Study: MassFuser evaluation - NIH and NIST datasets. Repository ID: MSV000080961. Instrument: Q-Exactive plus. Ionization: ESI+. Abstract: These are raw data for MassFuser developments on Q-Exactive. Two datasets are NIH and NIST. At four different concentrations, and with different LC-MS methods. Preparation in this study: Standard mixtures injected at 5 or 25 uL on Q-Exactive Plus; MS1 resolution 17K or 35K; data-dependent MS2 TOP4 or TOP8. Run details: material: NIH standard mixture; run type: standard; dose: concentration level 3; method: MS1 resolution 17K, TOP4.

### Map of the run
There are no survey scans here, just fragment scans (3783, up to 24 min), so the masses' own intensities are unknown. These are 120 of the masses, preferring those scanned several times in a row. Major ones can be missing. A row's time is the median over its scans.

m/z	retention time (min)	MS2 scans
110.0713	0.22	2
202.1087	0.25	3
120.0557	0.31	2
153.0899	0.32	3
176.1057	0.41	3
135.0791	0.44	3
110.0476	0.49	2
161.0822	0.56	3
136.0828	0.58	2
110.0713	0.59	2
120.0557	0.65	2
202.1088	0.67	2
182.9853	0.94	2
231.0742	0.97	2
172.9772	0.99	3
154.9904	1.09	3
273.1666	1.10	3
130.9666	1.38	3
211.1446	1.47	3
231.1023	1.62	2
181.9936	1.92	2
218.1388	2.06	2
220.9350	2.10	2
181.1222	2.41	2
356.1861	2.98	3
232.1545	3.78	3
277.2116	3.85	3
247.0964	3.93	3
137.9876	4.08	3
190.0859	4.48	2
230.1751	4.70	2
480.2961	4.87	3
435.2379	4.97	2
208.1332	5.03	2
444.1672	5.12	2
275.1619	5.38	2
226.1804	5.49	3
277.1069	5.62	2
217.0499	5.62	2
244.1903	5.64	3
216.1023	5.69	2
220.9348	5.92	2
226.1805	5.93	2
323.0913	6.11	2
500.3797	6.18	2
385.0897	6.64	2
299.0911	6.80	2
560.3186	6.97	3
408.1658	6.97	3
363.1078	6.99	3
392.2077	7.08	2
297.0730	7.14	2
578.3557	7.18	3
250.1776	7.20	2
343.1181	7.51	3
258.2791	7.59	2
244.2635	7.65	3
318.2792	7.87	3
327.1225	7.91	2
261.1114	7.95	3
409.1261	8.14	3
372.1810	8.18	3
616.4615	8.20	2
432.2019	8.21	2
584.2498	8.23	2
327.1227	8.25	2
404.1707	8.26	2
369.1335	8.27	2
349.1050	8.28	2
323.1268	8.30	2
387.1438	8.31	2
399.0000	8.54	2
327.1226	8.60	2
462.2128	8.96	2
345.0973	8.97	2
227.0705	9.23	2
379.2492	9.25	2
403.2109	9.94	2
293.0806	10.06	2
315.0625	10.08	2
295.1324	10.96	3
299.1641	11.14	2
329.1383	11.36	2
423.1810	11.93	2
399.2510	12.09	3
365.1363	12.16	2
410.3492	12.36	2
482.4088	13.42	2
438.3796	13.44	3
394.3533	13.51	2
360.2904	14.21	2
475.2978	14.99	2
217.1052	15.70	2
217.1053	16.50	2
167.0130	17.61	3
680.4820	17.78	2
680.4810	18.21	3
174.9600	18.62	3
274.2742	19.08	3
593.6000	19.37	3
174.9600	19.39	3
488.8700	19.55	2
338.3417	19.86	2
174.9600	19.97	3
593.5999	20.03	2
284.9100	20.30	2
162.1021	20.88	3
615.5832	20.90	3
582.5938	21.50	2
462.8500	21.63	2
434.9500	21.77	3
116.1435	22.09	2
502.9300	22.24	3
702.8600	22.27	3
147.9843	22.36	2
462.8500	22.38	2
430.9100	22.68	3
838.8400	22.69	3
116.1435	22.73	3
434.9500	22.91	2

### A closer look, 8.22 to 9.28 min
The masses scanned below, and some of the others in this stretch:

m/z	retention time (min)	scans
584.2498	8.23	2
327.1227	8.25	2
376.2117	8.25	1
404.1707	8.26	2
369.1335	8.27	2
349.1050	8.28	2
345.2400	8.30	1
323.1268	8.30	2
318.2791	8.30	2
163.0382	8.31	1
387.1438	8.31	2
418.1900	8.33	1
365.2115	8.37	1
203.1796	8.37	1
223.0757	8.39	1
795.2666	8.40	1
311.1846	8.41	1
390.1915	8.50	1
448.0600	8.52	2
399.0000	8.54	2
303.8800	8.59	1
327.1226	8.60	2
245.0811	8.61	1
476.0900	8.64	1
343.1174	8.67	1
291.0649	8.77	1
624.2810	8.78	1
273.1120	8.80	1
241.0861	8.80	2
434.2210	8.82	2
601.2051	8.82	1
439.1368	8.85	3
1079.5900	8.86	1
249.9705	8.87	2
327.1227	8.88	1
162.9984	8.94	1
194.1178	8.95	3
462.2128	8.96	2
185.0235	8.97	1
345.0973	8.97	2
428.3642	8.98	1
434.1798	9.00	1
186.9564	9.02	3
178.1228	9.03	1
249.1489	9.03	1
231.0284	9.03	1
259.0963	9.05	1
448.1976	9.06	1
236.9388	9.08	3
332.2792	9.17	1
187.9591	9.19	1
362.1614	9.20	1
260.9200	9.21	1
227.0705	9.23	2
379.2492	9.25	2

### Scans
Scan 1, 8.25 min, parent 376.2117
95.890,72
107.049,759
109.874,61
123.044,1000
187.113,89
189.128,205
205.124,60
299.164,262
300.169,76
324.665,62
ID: Ion C21H30NO5+, likely [M+NH4]+ of C21H26O5; structure open. (p = 0.98).
Ranked candidates for C21H26O5 [M+NH4]+:
- CC(=O)OC(CCCCc1ccc(O)cc1)CCc1ccc(O)c(O)c1, p=0.47
- CC(=O)OC(CCCCc1ccc(O)c(O)c1)CCc1ccc(O)cc1, p=0.10
- not listed, p=0.43
Peak formulas, by exact mass:
- 107.049 = C7H7O+
- 123.044 = C7H7O2+
- 187.113 = C13H15O+
- 189.128 = C13H17O+
- 299.164 = C19H23O3+

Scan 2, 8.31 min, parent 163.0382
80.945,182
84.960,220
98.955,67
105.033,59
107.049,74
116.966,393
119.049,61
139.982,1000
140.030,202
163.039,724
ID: Best ion formula, uncertain: C9H7O3+. A better scan would help confirm this. Much of the strong signal is not assigned to this ion.

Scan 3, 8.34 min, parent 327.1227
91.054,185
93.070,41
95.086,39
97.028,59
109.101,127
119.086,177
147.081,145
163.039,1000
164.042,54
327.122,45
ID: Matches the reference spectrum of 7-[(E)-3-methyl-4-(4-methyl-5-oxo-2H-furan-2-yl)but-2-enoxy]chromen-2-one. Formula C19H18O5, ion [M+H]+, structure CC(=CCOc1ccc2ccc(=O)oc2c1)CC1C=C(C)C(=O)O1.
Peak formulas, by exact mass:
- 91.054 = C7H7+
- 93.070 = C7H9+
- 95.086 = C7H11+
- 97.028 = C5H5O2+ (*C1C=C(C)C(=O)O1)
- 109.101 = C8H13+
- 119.086 = C9H11+
- 147.081 = C10H11O+
- 163.039 = C9H7O3+ (*Oc1ccc2ccc(=O)oc2c1)
- 327.122 = precursor

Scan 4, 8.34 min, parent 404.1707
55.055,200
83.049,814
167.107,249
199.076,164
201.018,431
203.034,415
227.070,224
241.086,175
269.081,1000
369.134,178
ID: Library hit: [3-hydroxy-3-methyl-1-(7-oxofuro[3,2-g]chromen-9-yl)oxybutan-2-yl] (Z)-2-methylbut-2-enoate; C21H22O7; [M+NH4]+; c12occc1cc1ccc(=O)oc1c2OCC(OC(=O)C(C)=CC)C(C)(C)O. The isomer [3-hydroxy-2-methyl-4-(7-oxofuro[3,2-g]chromen-9-yl)oxybutan-2-yl] (Z)-2-methylbut-2-enoate (CC=C(C)C(=O)OC(C)(C)C(O)COc1c2occc2cc2ccc(=O)oc12) fits about as well.
Peak formulas, by exact mass:
- 55.055 = C4H7+
- 83.049 = C5H7O+
- 167.107 = C10H15O2+
- 199.076 = C13H11O2+
- 203.034 = C11H7O4+
- 227.070 = C14H11O3+
- 241.086 = C15H13O3+
- 269.081 = C16H13O4+
- 369.134 = C21H21O6+

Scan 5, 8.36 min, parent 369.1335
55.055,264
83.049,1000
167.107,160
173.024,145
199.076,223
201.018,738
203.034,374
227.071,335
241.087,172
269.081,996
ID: Appears at about the same time as scan 4, and the two masses fit one molecule, C21H22O7, as [M+NH4]+ there and [M+H-H2O]+ here. The ion is then C21H21O6+.
Peak formulas, by exact mass:
- 55.055 = C4H7+
- 83.049 = C5H7O+
- 167.107 = C10H15O2+
- 199.076 = C13H11O2+
- 203.034 = C11H7O4+
- 227.071 = C14H11O3+
- 241.087 = C15H13O3+
- 269.081 = C16H13O4+

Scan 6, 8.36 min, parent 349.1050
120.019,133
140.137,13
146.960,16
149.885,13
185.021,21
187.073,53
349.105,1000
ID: Elutes with scan 3, and the two masses fit one molecule, C19H18O5, as [M+H]+ there and [M+Na]+ here. Without that clue: [M+Na]+ of C19H18O5: CC(=CCOc1ccc2ccc(=O)oc2c1)CC1C=C(C)C(=O)O1, or an isomer much like it. (p = 0.97). Class: Coumarins and derivatives.
Ranked candidates for C19H18O5 [M+Na]+:
- CC(=CCOc1ccc2ccc(=O)oc2c1)CC1C=C(C)C(=O)O1, p=0.23
- Geiparvarin, CC(=CCOc1ccc2ccc(=O)oc2c1)C1=CC(=O)C(C)(C)O1, p=0.09
- not listed, p=0.68
Peak formulas, by exact mass:
- 185.021 = C9H6NaO3+
- 187.073 = C10H12NaO2+
- 349.105 = precursor

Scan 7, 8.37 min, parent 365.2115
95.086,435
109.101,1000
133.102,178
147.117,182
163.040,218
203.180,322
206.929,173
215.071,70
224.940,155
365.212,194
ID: Ion formula C24H29O3+; adduct and structure open. (p = 1.00). Class: Coumarins and derivatives.
Peak formulas, by exact mass:
- 95.086 = C7H11+
- 109.101 = C8H13+
- 133.102 = C10H13+
- 147.117 = C11H15+
- 163.040 = C9H7O3+
- 203.180 = C15H23+
- 215.071 = C13H11O3+
- 365.212 = precursor

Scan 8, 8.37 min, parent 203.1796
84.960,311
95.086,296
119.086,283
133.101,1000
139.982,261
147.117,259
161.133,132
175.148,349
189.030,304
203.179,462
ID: Ion formula C15H23+; adduct and structure open. (p = 1.00).
Peak formulas, by exact mass:
- 95.086 = C7H11+
- 119.086 = C9H11+
- 133.101 = C10H13+
- 147.117 = C11H15+
- 161.133 = C12H17+
- 175.148 = C13H19+
- 203.179 = precursor

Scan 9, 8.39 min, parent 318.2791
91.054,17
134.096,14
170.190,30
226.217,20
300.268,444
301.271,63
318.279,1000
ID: [M+H]+ of C21H35NO. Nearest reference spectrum Preussin, CCCCCCCCCC1CC(O)C(Cc2ccccc2)N1C; the fit is partial, so an isomer is as likely.
Peak formulas, by exact mass:
- 91.054 = C7H7+
- 134.096 = C9H12N+
- 170.190 = C11H24N+
- 226.217 = C14H28NO+
- 300.268 = C21H34N+
- 318.279 = precursor

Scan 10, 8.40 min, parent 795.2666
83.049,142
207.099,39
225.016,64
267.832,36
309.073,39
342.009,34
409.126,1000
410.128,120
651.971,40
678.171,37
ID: Ion formula C42H44NaO14+; adduct and structure open. (p = 1.00).
Peak formulas, by exact mass:
- 83.049 = C5H7O+
- 225.016 = C11H6NaO4+

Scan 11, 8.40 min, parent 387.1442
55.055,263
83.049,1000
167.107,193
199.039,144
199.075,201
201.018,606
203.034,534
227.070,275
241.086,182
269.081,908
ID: Appears at about the same time as scan 4, and the two masses fit one molecule, C21H22O7, as [M+NH4]+ there and [M+H]+ here. [3-hydroxy-3-methyl-1-(7-oxofuro[3,2-g]chromen-9-yl)oxybutan-2-yl] (Z)-2-methylbut-2-enoate, C21H22O7, [M+H]+, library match (level 2). SMILES CC=C(C)C(=O)OC(COc1c2occc2cc2ccc(=O)oc12)C(C)(C)O The isomer [3-hydroxy-2-methyl-4-(7-oxofuro[3,2-g]chromen-9-yl)oxybutan-2-yl] (Z)-2-methylbut-2-enoate (CC=C(C)C(=O)OC(C)(C)C(O)COc1c2occc2cc2ccc(=O)oc12) fits about as well.
Peak formulas, by exact mass:
- 55.055 = C4H7+
- 83.049 = C5H7O+
- 167.107 = C10H15O2+
- 199.039 = C12H7O3+
- 199.075 = C13H11O2+
- 203.034 = C11H7O4+
- 227.070 = C14H11O3+
- 241.086 = C15H13O3+
- 269.081 = C16H13O4+

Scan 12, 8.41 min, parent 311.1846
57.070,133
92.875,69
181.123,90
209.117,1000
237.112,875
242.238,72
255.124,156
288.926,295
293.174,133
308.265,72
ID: Ion C17H27O5+, likely [M+H]+ of C17H26O5; structure open. (p = 0.80).
Peak formulas, by exact mass:
- 57.070 = C4H9+
- 181.123 = C11H17O2+
- 209.117 = C12H17O3+
- 237.112 = C13H17O4+
- 255.124 = C13H19O5+
- 293.174 = C17H25O4+

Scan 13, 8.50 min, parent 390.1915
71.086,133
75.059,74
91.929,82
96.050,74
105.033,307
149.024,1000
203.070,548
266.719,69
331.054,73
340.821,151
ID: Ion formula C21H28NO6+; adduct and structure open. (p = 0.93).
Peak formulas, by exact mass:
- 71.086 = C5H11+
- 105.033 = C7H5O+
- 149.024 = C8H5O3+
- 203.070 = C12H11O3+

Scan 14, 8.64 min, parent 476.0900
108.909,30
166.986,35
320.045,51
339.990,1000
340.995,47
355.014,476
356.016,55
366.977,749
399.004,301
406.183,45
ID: Ion C20H24Cl2NO8+, likely [M+NH4]+ of C20H20Cl2O8; structure open. (p = 0.92).
Ranked candidates for C20H20Cl2O8 [M+NH4]+:
- CCCOC(=O)c1c(O)c(Cl)c(C)c(Cl)c1Oc1c(OC)cc(O)cc1C(=O)OC (in silico), p=0.18
- not listed, p=0.82
Peak formulas, by exact mass:
- 320.045 = C13H16Cl2NO4+
- 339.990 = C15H10Cl2O5+•
- 355.014 = C16H13Cl2O5+
- 399.004 = C17H13Cl2O7+

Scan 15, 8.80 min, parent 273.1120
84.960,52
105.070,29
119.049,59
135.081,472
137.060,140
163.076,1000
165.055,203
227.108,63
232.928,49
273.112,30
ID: Putatively Angolensin (r) (C16H16O4, [M+H]+): COc1ccc(C(C)C(=O)c2ccc(O)cc2O)cc1.
Peak formulas, by exact mass:
- 119.049 = C8H7O+
- 135.081 = C9H11O+ (*C(C)c1ccc(OC)cc1)
- 137.060 = C8H9O2+
- 163.076 = C10H11O2+ (*C(=O)C(C)c1ccc(OC)cc1)
- 165.055 = C9H9O3+ (*C(C)C(=O)c1ccc(O)cc1O)
- 227.108 = C15H15O2+
- 273.112 = precursor

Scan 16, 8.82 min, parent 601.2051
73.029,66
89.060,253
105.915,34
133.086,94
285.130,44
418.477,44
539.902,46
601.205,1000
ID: Tentative formulas, best first: C32H34NaO10+ 0.09. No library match.

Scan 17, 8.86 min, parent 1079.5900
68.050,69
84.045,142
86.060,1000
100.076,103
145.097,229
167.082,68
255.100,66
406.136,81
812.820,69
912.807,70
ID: [M+H]+ of C51H82N8O17; a weak lead is Pneumocandin A0, CCC(C)CC(C)CCCCCCCCC(=O)NC1CC(O)C(O)NC(=O)C2C(O)C(C)CN2C(=O)C(C(O)CC(N)=O)NC(=O)C(C(O)C(O)c2ccc(O)cc2)NC(=O)C2CC(O)CN2C(=O)C(C(C)O)NC1=O or something close to it. (p = 0.54).
Peak formulas, by exact mass:
- 68.050 = C4H6N+
- 84.045 = C4H6NO+
- 86.060 = C4H8NO+
- 100.076 = C5H10NO+
- 145.097 = C6H13N2O2+
- 167.082 = C8H11N2O2+
- 255.100 = C12H11N6O+

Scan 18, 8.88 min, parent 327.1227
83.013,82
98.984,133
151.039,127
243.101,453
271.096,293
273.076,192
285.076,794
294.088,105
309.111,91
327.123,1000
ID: Ion formula C19H19O5+; adduct and structure open. (p = 1.00).
Peak formulas, by exact mass:
- 83.013 = C4H3O2+
- 151.039 = C8H7O3+
- 243.101 = C15H15O3+
- 271.096 = C16H15O4+
- 273.076 = C15H13O5+
- 285.076 = C16H13O5+
- 294.088 = C18H14O4+•
- 309.111 = C19H17O4+
- 327.123 = precursor

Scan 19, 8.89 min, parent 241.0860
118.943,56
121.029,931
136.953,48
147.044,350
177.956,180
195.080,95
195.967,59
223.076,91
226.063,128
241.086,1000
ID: Ion formula C15H13O3+; adduct and structure open. (p = 1.00).
Peak formulas, by exact mass:
- 121.029 = C7H5O2+
- 147.044 = C9H7O2+
- 195.080 = C14H11O+
- 223.076 = C15H11O2+
- 226.063 = C14H10O3+•
- 241.086 = precursor

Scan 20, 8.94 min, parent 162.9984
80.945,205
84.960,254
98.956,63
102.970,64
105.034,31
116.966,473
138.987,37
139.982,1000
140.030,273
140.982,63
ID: Reads as inorganic or metal-containing ion. (p = 0.80)

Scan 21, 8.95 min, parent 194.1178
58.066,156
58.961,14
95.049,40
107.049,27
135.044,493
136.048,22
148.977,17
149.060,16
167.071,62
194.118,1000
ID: Tentatively (4-carboxyphenyl)methyl-trimethylazanium, C[N+](C)(C)Cc1ccc(C(=O)O)cc1 (C11H16NO2, [M]+). (p = 0.56).
Ranked candidates for C11H16NO2 [M]+:
- (4-carboxyphenyl)methyl-trimethylazanium, C[N+](C)(C)Cc1ccc(C(=O)O)cc1, p=0.56
- (3-carboxyphenyl)methyl-trimethylazanium, C[N+](C)(C)Cc1cccc(C(=O)O)c1, p=0.06
- not listed, p=0.38
Peak formulas, by exact mass:
- 58.066 = C3H8N+
- 95.049 = C6H7O+
- 107.049 = C7H7O+
- 135.044 = C8H7O2+
- 194.118 = precursor

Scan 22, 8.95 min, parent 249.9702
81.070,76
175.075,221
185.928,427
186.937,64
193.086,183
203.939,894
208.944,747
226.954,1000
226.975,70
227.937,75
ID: Reads as inorganic or metal-containing ion. (p = 0.80)

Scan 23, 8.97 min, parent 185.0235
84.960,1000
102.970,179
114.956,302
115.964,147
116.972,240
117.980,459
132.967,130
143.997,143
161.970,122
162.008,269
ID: Reads as inorganic or metal-containing ion. (p = 0.80)

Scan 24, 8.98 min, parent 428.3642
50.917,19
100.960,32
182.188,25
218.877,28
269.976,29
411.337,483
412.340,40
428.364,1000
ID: Ion formula C27H46N3O+; adduct and structure open. (p = 0.98).
Peak formulas, by exact mass:
- 411.337 = C27H43N2O+
- 428.364 = precursor

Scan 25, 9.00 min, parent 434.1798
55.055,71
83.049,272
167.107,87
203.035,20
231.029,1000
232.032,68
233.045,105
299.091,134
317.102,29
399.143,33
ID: Neutral formula C22H24O8 ([M+NH4]+); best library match [3-hydroxy-1-(4-methoxy-7-oxofuro[3,2-g]chromen-9-yl)oxy-3-methylbutan-2-yl] (E)-2-methylbut-2-enoate, SMILES c12oc(=O)ccc1c(OC)c1ccoc1c2OCC(OC(=O)C(C)=CC)C(C)(C)O.
Peak formulas, by exact mass:
- 55.055 = C4H7+ (*C(C)=CC)
- 83.049 = C5H7O+ (*C(=O)C(C)=CC)
- 167.107 = C10H15O2+
- 231.029 = C12H7O5+ (*Oc1c2occc2c(OC)c2ccc(=O)oc12)
- 233.045 = C12H9O5+ (*Oc1c2occc2c(OC)c2ccc(=O)oc12)
- 299.091 = C17H15O5+

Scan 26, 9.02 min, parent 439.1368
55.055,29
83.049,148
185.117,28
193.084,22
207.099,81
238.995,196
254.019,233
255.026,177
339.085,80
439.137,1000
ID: Ion C22H24NaO8+, likely [M+Na]+ of C22H24O8; structure open. (p = 0.99). Class: Coumarins and derivatives.
Ranked candidates for C22H24O8 [M+Na]+:
- CC=C(C)C(=O)OC(COc1c2occc2c(OC)c2ccc(=O)oc12)C(C)(C)O, p=0.27
- 7H-Furo[3,2-g][1]benzopyran, 2-butenoic acid deriv., CC=C(C)C(=O)OC(COc1c2ccoc2c(OC)c2oc(=O)ccc12)C(C)(C)O, p=0.25
- not listed, p=0.48
Peak formulas, by exact mass:
- 55.055 = C4H7+
- 83.049 = C5H7O+
- 185.117 = C10H17O3+
- 193.084 = C9H14NaO3+
- 207.099 = C10H16NaO3+
- 254.019 = C12H7NaO5+•
- 255.026 = C12H8NaO5+
- 439.137 = precursor

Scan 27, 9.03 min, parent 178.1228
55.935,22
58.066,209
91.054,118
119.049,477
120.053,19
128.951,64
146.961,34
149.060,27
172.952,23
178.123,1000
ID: Likely trimethyl(phenacyl)azanium, C[N+](C)(C)CC(=O)c1ccccc1 (C11H16NO, [M]+). A better scan would help confirm this. (p = 0.72).
Ranked candidates for C11H16NO [M]+:
- trimethyl(phenacyl)azanium, C[N+](C)(C)CC(=O)c1ccccc1, p=0.72
- not listed, p=0.28
Peak formulas, by exact mass:
- 58.066 = C3H8N+ dimethyliminium
- 91.054 = C7H7+
- 119.049 = C8H7O+ (*CC(=O)c1ccccc1)
- 178.123 = precursor

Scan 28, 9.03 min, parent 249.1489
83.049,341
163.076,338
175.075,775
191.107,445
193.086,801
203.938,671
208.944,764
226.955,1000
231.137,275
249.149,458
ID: Ion C15H21O3+, likely [M+H]+ of C15H20O3; structure open. (p = 0.78).
Peak formulas, by exact mass:
- 83.049 = C5H7O+
- 163.076 = C10H11O2+
- 175.075 = C11H11O2+
- 191.107 = C12H15O2+
- 193.086 = C11H13O3+
- 231.137 = C15H19O2+
- 249.149 = precursor

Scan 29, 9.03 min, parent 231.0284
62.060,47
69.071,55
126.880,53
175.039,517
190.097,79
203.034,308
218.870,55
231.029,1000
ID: Best ion formula, uncertain: C12H7O5+. (p = 0.74).
Ranked candidates for C12H6O5 [M+H]+:
- 3,4-bis(furan-2-yl)furan-2,5-dione, O=C1OC(=O)C(c2ccco2)=C1c1ccco1, p=0.09
- 6,7-dihydrobenzo[f][2]benzofuran-1,3,5,8-tetrone, O=C1CCC(=O)c2cc3c(cc21)C(=O)OC3=O, p=0.04
- [1,4]dioxocino[2,3-b][1]benzofuran-2,5-dione, O=C1C=CC(=O)Oc2c(oc3ccccc23)O1, p=0.04
- not listed, p=0.83
Peak formulas, by exact mass:
- 175.039 = C10H7O3+
- 203.034 = C11H7O4+
- 231.029 = precursor

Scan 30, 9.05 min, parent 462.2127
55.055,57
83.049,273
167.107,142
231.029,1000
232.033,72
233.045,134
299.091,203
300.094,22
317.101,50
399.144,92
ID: Ion C24H32NO8+, likely [M+NH4]+ of C24H28O8; structure open. (p = 0.99).
Ranked candidates for C24H28O8 [M+NH4]+:
- CC=C(C)C(=O)OC(COc1c2occc2c(OC)c2ccc(=O)oc12)C(C)(C)OCC (in silico), p=0.20
- not listed, p=0.80
Peak formulas, by exact mass:
- 55.055 = C4H7+
- 83.049 = C5H7O+
- 167.107 = C10H15O2+
- 231.029 = C12H7O5+
- 233.045 = C12H9O5+
- 299.091 = C17H15O5+
- 317.101 = C17H17O6+
- 399.144 = C22H23O7+

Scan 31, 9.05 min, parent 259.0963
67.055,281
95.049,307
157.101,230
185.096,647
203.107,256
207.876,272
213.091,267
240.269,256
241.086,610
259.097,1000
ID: Ion formula C15H15O4+; adduct and structure open. (p = 0.99).
Peak formulas, by exact mass:
- 67.055 = C5H7+
- 95.049 = C6H7O+
- 157.101 = C12H13+
- 185.096 = C13H13O+
- 203.107 = C13H15O2+
- 213.091 = C14H13O2+
- 241.086 = C15H13O3+
- 259.097 = precursor

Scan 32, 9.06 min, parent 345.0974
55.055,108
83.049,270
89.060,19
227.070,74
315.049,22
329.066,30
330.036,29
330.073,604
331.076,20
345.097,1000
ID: Likely Pachypodol, COc1cc(O)c2c(=O)c(OC)c(-c3ccc(O)c(OC)c3)oc2c1 or a close isomer (C18H16O7, [M+H]+). (p = 0.74).
Ranked candidates for C18H16O7 [M+H]+:
- Pachypodol, COc1cc(O)c2c(=O)c(OC)c(-c3ccc(O)c(OC)c3)oc2c1, p=0.39
- Ayanin, COc1cc(O)c2c(=O)c(OC)c(-c3ccc(OC)c(O)c3)oc2c1, p=0.14
- COc1ccc(-c2oc3cc(O)c(OC)cc3c(=O)c2OC)cc1O, p=0.03
- not listed, p=0.44
Peak formulas, by exact mass:
- 55.055 = C4H7+
- 83.049 = C5H7O+
- 227.070 = C14H11O3+
- 329.066 = C17H13O7+
- 330.073 = C17H14O7+•
- 345.097 = precursor

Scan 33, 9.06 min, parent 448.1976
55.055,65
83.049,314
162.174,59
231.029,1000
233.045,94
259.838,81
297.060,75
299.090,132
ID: Ion C23H30NO8+, likely [M+NH4]+ of C23H26O8; structure open. (p = 0.97).
Ranked candidates for C23H26O8 [M+NH4]+:
- CC=C(C)C(=O)OC(COc1c2occc2c(OC)c2ccc(=O)oc12)C(C)(C)OC (in silico), p=0.20
- not listed, p=0.80
Peak formulas, by exact mass:
- 55.055 = C4H7+
- 83.049 = C5H7O+
- 231.029 = C12H7O5+
- 233.045 = C12H9O5+
- 297.060 = C13H13O8+

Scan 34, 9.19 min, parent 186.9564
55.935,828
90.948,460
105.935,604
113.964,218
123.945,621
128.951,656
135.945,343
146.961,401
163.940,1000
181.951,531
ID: Reads as inorganic or metal-containing ion. (p = 0.80)

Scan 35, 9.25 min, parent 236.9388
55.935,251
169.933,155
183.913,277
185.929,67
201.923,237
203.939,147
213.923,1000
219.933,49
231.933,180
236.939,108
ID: Reads as inorganic or metal-containing ion. (p = 0.80)

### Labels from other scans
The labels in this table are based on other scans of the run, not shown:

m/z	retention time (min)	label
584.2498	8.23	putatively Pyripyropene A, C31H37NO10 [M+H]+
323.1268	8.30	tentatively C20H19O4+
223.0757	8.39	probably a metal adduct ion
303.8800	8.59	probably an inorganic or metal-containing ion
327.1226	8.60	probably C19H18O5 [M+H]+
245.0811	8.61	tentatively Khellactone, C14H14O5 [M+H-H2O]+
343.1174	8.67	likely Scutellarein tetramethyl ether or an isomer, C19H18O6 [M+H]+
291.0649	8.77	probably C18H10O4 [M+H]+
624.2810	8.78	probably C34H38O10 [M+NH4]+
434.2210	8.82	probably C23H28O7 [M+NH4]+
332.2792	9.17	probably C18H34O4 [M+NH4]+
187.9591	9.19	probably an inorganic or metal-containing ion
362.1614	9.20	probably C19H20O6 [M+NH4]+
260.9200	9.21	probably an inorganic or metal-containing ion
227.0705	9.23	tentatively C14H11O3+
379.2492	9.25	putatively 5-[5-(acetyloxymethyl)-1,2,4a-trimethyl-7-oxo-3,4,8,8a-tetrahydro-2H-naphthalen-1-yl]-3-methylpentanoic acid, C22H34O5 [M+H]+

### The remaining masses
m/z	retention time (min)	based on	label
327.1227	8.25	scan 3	putatively 7-[(E)-3-methyl-4-(4-methyl-5-oxo-2H-furan-2-yl)but-2-enoxy]chromen-2-one, C19H18O5 [M+H]+
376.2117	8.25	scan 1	probably C21H26O5 [M+NH4]+
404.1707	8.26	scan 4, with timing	probably [M+NH4]+ of the molecule that gives 387.1438 (C21H22O7)
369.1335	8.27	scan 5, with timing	probably [M+H-H2O]+ of the molecule that gives 387.1438 (C21H22O7)
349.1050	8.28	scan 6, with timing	CC(=CCOc1ccc2ccc(=O)oc2c1)CC1C=C(C)C(=O)O1 or an isomer, C19H18O5 [M+Na]+, though it may just be [M+Na]+ of the molecule that gives 327.1227 (C19H18O5)
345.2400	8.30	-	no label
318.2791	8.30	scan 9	tentatively Preussin or an isomer, C21H35NO [M+H]+
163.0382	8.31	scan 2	tentatively C9H7O3+ (the spectrum may be mixed)
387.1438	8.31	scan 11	putatively [3-hydroxy-3-methyl-1-(7-oxofuro[3,2-g]chromen-9-yl)oxybutan-2-yl] (Z)-2-methylbut-2-enoate or an isomer, C21H22O7 [M+H]+
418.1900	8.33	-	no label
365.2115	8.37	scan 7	C24H29O3+
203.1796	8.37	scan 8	C15H23+
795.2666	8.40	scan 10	C42H44NaO14+
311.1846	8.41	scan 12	probably C17H26O5 [M+H]+
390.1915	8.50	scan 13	C21H28NO6+
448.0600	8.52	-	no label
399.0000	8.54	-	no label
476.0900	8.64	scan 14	probably C20H20Cl2O8 [M+NH4]+
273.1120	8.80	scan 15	putatively Angolensin (r), C16H16O4 [M+H]+
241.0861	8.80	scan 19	C15H13O3+
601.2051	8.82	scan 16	no label
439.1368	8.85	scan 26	probably C22H24O8 [M+Na]+
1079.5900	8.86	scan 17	tentatively Pneumocandin A0 or an isomer, C51H82N8O17 [M+H]+
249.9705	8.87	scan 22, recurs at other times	probably an inorganic or metal-containing ion (perhaps background, or a peak's tail)
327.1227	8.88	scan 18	C19H19O5+
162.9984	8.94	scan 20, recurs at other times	probably an inorganic or metal-containing ion (perhaps background, or a peak's tail)
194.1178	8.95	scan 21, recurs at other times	tentatively (4-carboxyphenyl)methyl-trimethylazanium, C11H16NO2 [M]+, usually a lab contaminant (perhaps background, or a peak's tail)
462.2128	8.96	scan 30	probably C24H28O8 [M+NH4]+
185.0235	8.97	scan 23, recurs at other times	probably an inorganic or metal-containing ion (perhaps background, or a peak's tail)
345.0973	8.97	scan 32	likely Pachypodol or an isomer, C18H16O7 [M+H]+
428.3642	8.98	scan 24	C27H46N3O+
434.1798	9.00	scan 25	putatively [3-hydroxy-1-(4-methoxy-7-oxofuro[3,2-g]chromen-9-yl)oxy-3-methylbutan-2-yl] (E)-2-methylbut-2-enoate, C22H24O8 [M+NH4]+
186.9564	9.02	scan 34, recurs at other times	probably an inorganic or metal-containing ion (perhaps background, or a peak's tail)
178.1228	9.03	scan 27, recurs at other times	likely trimethyl(phenacyl)azanium, C11H16NO [M]+ (perhaps background, or a peak's tail)
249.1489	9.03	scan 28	probably C15H20O3 [M+H]+
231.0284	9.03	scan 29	tentatively C12H7O5+
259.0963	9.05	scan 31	C15H15O4+
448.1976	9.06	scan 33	probably C23H26O8 [M+NH4]+
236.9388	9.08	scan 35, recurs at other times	probably an inorganic or metal-containing ion (perhaps background, or a peak's tail)

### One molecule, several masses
- At 8.31 min, 3 masses probably come from one molecule, putatively [3-hydroxy-3-methyl-1-(7-oxofuro[3,2-g]chromen-9-yl)oxybutan-2-yl] (Z)-2-methylbut-2-enoate or an isomer (C21H22O7): 387.1438 [M+H]+, 404.1707 [M+NH4]+ and 369.1335 [M+H-H2O]+.